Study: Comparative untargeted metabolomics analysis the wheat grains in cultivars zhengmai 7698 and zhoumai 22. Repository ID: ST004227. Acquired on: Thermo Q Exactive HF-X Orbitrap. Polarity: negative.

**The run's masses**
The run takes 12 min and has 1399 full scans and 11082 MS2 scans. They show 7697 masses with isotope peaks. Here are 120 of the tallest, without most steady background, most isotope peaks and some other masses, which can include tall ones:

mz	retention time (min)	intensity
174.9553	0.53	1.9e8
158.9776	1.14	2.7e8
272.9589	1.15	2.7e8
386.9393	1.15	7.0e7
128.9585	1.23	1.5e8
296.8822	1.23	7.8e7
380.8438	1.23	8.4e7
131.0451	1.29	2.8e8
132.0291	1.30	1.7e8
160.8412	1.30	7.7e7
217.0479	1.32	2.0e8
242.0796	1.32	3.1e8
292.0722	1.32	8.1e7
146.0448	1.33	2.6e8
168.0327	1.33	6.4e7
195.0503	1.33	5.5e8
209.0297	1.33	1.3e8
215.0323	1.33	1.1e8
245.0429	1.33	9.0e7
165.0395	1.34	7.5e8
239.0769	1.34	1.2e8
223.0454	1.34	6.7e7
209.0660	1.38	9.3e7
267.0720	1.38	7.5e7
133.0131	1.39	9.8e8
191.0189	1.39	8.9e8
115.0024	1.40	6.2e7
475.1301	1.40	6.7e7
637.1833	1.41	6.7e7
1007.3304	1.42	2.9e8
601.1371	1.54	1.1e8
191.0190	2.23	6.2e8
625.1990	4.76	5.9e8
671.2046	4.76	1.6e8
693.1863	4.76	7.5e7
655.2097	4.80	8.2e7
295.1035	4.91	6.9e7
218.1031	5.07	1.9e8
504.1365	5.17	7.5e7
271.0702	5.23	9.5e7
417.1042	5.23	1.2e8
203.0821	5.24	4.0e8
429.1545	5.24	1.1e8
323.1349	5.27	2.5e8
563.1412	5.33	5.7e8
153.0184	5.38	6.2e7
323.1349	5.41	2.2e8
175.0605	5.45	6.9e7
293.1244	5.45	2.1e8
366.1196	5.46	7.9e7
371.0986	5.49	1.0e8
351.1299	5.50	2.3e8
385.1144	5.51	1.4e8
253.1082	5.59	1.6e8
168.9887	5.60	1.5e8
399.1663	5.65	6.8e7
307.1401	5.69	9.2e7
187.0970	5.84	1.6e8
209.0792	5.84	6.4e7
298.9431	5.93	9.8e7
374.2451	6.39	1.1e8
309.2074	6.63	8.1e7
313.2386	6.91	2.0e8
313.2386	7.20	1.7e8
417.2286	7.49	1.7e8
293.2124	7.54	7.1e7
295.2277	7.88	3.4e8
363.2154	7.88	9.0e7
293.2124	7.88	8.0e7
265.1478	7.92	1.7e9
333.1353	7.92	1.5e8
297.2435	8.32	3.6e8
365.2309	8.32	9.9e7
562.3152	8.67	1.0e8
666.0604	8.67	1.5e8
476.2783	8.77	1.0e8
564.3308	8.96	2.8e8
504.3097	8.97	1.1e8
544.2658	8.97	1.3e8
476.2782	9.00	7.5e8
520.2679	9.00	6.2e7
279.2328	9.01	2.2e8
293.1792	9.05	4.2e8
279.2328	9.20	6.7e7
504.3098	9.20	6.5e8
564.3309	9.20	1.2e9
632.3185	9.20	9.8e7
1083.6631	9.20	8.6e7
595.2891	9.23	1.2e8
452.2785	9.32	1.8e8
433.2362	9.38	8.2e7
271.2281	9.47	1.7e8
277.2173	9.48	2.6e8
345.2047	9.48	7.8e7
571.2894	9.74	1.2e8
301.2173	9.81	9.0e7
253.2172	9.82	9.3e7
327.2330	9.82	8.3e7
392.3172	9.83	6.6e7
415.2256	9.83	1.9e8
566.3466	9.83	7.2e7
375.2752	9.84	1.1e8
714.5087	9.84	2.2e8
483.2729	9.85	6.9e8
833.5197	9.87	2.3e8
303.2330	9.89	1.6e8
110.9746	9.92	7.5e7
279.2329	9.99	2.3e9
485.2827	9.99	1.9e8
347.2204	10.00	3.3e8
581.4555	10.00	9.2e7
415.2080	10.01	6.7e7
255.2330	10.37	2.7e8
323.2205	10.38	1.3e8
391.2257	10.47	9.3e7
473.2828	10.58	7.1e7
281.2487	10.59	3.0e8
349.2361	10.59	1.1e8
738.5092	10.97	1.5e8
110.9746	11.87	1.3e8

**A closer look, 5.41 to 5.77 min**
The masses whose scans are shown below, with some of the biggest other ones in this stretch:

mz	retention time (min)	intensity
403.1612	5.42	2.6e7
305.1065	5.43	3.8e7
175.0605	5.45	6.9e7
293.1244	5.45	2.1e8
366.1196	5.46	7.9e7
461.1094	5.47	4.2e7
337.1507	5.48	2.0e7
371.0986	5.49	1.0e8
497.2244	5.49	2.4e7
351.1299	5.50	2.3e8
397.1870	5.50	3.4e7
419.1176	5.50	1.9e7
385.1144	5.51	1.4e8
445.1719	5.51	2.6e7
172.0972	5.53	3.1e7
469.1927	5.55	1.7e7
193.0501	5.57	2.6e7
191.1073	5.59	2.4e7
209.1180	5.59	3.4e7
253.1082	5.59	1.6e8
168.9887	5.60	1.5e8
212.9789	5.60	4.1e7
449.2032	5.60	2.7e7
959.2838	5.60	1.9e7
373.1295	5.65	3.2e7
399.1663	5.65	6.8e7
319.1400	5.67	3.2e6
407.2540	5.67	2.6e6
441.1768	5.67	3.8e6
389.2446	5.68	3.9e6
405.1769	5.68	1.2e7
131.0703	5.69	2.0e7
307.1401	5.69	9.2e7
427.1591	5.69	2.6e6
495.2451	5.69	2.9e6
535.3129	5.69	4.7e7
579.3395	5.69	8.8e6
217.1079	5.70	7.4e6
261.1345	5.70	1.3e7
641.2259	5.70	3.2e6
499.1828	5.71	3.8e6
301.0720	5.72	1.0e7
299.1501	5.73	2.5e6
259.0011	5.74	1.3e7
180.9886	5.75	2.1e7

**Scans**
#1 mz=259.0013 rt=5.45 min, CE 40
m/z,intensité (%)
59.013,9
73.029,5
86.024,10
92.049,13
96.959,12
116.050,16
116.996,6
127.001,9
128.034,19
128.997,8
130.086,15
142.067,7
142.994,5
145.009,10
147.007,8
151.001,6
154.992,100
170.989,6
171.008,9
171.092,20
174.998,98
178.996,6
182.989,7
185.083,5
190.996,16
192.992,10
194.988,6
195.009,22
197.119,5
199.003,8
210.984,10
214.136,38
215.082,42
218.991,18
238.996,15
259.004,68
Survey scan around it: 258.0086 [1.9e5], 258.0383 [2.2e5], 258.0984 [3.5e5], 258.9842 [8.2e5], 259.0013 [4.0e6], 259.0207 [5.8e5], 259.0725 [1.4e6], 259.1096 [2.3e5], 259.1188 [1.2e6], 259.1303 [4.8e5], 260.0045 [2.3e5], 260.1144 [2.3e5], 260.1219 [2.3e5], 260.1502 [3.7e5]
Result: Unknown. The spectrum may be mixed.

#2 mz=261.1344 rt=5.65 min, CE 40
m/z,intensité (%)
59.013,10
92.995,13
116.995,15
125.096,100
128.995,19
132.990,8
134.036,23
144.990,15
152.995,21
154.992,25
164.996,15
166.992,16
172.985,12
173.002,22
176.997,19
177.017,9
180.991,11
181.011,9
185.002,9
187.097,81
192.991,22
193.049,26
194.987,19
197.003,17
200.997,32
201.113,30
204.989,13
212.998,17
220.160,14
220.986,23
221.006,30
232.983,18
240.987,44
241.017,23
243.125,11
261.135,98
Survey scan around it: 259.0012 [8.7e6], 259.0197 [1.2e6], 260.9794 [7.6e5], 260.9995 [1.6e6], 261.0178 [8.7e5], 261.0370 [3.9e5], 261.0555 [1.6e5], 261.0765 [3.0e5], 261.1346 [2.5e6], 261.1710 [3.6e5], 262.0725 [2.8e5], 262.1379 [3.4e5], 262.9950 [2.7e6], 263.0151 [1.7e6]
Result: Unknown. The spectrum may be mixed.

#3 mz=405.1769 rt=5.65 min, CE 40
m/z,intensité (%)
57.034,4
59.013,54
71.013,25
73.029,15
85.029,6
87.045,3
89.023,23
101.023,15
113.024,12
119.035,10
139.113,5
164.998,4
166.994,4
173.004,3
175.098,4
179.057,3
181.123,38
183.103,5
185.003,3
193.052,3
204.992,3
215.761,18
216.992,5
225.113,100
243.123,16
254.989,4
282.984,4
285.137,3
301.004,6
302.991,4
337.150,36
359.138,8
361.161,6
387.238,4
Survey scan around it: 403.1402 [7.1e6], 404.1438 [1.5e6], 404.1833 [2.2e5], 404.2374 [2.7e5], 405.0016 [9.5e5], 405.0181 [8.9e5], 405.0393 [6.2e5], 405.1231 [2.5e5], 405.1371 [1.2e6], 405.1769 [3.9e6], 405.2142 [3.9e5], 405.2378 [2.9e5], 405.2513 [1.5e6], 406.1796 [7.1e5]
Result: Mass differences fit C6H12O6 to 225.113. The spectrum may be mixed.

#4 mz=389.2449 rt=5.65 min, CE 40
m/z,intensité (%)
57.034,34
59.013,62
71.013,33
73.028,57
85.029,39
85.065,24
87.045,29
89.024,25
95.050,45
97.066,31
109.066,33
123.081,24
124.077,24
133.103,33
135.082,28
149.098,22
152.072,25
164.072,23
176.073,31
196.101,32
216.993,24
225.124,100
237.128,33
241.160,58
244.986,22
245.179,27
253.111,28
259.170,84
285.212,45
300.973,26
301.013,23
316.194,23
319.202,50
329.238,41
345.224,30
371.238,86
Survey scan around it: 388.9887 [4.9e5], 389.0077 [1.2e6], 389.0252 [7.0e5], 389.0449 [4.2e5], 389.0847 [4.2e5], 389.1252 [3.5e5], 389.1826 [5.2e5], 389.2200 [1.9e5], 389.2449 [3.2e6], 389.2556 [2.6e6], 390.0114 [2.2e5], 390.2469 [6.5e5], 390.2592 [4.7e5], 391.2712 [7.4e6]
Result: Not annotated. The spectrum may be mixed.

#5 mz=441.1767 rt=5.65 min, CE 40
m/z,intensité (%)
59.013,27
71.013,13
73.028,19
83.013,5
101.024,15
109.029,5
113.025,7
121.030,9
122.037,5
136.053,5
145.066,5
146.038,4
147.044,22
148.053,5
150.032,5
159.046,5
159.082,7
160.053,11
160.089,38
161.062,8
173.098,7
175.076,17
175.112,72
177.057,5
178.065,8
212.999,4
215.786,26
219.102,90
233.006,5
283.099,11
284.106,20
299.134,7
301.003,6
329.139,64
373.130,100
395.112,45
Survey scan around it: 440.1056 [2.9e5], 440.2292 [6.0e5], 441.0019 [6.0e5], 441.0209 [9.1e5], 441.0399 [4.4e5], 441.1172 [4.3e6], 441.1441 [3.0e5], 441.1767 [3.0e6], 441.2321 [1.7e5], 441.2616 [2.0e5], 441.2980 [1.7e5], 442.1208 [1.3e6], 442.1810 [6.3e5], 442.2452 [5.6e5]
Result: Unassigned. The spectrum may be mixed.

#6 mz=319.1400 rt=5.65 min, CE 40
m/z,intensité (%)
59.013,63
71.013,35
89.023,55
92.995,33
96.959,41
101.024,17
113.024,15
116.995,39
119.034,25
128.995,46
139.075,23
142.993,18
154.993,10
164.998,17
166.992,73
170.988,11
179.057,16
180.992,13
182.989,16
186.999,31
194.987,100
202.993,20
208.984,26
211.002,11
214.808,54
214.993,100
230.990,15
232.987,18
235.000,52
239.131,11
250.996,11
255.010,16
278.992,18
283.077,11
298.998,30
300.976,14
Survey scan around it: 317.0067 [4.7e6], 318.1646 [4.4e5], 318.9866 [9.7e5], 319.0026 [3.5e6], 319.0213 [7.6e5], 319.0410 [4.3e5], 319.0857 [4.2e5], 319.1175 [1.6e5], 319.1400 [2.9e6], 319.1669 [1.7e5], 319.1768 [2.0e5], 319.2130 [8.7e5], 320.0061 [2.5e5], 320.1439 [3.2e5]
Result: Composition C14H23O8-; not identified further. Some main peaks are unassigned, so the spectrum may be mixed. The spectrum may be mixed.

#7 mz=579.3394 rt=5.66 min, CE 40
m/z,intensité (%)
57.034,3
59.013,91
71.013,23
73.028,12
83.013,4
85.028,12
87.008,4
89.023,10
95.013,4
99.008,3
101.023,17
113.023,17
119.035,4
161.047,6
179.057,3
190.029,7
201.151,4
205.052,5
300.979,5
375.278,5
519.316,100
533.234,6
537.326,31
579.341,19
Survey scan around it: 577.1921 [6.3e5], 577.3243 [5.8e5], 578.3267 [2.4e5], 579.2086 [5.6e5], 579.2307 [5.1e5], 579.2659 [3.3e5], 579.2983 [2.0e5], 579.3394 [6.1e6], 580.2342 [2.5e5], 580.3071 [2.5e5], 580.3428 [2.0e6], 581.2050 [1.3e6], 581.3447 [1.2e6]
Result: Composition C28H51O12-; not identified further. Estimated probability 0.99. Class: Fatty Acyls.
Peak formulas, by exact mass:
579.341: C28H51O12- precursor
537.326: C26H49O11- (C2H2O lost)
119.035: C4H7O4-
113.023: C5H5O3-
101.023: C4H5O3-
95.013: C5H3O2-
89.023: C3H5O3-
85.028: C4H5O2-
73.028: C3H5O2-
71.013: C3H3O2-
59.013: C2H3O2-

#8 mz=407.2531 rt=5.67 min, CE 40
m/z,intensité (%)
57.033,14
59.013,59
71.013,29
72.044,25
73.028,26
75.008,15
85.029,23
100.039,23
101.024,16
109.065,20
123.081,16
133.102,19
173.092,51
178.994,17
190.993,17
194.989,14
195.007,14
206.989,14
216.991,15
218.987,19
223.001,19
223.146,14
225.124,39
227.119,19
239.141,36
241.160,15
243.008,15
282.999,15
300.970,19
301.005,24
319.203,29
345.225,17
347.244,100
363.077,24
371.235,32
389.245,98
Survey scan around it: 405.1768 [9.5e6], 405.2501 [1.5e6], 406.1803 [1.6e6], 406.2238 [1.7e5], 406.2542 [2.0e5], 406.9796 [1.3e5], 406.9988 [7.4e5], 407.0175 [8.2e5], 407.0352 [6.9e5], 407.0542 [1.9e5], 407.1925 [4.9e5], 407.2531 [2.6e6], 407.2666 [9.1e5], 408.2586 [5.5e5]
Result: No confident match or formula. The spectrum may be mixed.

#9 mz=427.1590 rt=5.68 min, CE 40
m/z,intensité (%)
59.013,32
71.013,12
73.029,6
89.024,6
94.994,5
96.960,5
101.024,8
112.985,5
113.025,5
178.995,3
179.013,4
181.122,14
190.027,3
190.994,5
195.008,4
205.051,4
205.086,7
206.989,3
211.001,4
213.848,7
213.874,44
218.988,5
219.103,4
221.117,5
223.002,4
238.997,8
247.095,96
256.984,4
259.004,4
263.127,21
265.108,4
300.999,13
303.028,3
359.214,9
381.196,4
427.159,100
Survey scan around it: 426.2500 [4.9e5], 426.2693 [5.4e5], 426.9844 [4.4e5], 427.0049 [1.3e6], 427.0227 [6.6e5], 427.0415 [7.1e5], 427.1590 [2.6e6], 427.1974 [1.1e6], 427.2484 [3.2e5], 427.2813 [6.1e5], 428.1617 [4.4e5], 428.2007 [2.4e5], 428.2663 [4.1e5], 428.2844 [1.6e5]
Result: Mass differences fit C6H12O6 to 247.095. The spectrum may be mixed.

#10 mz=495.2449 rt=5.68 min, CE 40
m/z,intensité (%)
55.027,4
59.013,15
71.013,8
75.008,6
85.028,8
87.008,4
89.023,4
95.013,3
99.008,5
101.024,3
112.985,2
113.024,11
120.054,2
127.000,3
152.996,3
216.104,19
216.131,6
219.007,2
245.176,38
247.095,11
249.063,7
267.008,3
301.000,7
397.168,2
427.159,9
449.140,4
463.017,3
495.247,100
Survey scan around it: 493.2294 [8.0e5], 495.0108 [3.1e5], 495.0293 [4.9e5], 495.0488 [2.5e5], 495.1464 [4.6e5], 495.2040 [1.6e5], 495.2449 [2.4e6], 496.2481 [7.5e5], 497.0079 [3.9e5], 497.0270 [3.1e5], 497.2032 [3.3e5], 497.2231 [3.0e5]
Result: Not annotated.

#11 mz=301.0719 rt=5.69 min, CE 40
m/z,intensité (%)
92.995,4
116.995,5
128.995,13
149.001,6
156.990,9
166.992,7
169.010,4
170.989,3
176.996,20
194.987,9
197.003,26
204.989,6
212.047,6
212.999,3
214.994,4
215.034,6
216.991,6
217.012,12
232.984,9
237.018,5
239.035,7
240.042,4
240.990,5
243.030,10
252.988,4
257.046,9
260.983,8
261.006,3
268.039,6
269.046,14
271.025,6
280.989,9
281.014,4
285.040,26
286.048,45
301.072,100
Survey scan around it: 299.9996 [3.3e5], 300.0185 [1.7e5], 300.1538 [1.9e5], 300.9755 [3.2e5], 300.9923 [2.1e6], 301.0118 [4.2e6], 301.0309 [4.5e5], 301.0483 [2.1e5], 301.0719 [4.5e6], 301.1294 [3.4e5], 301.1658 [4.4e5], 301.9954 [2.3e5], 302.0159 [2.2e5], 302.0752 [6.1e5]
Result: Likely formula C16H14O6 ([M-H]-, ion C16H13O6-). The spectrum may be mixed.

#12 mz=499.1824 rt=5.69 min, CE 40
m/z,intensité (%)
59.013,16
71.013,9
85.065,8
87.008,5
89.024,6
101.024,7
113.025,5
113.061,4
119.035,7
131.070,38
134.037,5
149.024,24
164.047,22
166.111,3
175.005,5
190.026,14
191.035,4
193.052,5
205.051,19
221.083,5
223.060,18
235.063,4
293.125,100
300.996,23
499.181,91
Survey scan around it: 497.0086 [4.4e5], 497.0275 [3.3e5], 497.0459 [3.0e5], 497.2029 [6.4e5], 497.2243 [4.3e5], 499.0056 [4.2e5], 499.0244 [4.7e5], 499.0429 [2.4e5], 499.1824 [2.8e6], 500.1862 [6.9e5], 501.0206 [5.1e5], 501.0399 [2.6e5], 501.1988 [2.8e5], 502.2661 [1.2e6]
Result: Ion formula probably C23H31O12-. This ion alone may not settle the call.

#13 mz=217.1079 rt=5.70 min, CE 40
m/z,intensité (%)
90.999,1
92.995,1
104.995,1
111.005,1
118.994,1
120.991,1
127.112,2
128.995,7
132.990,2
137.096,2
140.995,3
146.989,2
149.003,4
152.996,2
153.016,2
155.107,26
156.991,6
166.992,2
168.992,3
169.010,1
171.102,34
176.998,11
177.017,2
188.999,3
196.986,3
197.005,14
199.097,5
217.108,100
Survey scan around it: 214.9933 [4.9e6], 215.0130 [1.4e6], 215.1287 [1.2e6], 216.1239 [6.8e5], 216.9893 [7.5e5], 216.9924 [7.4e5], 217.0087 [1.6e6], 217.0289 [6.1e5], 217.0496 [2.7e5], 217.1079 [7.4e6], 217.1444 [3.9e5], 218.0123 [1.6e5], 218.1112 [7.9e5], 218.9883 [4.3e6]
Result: Composition C10H17O5-; not identified further. Estimated probability 0.93.
Peak formulas, by exact mass:
217.108: C10H17O5- precursor
199.097: C10H15O4- (H2O lost)
171.102: C9H15O3- (CH2O2 lost)
155.107: C9H15O2- (CH2O3 lost)
137.096: C9H13O- (CH4O4 lost)
127.112: C8H15O- (C2H2O4 lost)

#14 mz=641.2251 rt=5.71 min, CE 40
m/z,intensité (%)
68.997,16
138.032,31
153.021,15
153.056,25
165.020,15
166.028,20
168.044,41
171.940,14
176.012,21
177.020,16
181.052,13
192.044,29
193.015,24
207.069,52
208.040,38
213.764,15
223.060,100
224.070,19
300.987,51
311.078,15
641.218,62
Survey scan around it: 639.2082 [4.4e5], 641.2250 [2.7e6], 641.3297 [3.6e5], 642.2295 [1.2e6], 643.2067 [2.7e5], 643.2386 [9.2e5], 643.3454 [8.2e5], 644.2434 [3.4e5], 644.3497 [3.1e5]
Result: Ion C24H31F2N10O9-; neutral C24H32F2N10O9, RDBE 13; structure open.
Peak formulas, by exact mass:
641.218: C24H31F2N10O9- precursor
208.040: C10H7FNO3-
207.069: C6H9F2N4O2-
153.056: C5H10FO4-
153.021: C5H2FN4O-
68.997: C3HO2-

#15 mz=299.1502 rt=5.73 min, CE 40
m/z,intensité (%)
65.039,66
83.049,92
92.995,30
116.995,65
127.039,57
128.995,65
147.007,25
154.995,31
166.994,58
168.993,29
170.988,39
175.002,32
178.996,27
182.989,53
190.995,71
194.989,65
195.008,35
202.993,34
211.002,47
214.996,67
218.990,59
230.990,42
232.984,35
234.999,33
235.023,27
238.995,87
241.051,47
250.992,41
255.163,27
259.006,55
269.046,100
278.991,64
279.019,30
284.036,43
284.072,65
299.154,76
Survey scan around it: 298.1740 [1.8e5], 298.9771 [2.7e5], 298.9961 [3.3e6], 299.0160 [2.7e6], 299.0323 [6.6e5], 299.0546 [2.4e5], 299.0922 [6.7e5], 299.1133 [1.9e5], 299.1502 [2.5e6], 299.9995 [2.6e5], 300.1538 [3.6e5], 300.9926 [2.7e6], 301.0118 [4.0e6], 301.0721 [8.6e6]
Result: Not annotated. The spectrum may be mixed.

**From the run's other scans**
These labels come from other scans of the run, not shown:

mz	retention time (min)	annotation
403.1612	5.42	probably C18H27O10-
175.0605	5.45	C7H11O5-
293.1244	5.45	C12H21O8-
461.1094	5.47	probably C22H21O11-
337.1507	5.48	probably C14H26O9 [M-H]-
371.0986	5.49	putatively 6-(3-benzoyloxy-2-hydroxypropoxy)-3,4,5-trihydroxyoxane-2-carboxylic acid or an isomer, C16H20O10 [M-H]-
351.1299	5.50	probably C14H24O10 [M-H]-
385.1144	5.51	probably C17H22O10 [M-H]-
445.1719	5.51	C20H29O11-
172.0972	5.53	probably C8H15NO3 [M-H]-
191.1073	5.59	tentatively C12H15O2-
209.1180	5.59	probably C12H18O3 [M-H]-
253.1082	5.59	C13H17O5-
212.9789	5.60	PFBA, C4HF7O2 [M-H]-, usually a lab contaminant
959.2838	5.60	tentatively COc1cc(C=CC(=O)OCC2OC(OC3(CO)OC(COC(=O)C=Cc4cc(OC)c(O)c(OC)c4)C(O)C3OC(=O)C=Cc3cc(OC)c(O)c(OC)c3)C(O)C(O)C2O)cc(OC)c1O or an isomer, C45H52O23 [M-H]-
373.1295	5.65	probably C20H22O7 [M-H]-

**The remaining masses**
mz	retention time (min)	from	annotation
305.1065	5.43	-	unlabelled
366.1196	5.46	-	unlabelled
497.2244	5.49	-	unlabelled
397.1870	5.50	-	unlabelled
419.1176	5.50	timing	probably [M-H+HCOONa]- of the molecule that gives 351.1299 (C14H24O10)
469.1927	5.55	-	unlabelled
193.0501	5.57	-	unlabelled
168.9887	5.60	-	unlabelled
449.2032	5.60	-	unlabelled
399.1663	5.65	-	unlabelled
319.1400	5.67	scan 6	probably C14H23O8- (the spectrum may be mixed)
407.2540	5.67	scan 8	unlabelled
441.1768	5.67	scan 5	unlabelled
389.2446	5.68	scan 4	unlabelled
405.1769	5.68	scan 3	unlabelled
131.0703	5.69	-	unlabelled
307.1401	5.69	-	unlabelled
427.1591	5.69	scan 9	unlabelled
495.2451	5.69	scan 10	unlabelled
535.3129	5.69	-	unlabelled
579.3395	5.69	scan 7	C28H51O12-
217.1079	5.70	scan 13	C10H17O5-
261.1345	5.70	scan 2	unlabelled
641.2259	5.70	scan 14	C24H31F2N10O9-
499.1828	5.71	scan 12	tentatively C23H31O12-
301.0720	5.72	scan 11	probably C16H14O6 [M-H]- (the spectrum may be mixed)
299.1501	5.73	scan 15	unlabelled
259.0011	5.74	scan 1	unlabelled
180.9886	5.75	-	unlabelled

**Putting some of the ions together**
- At 5.50 min, 2 masses probably come from one molecule, C14H24O10: 351.1299 [M-H]- and 419.1176 [M-H+HCOONa]-.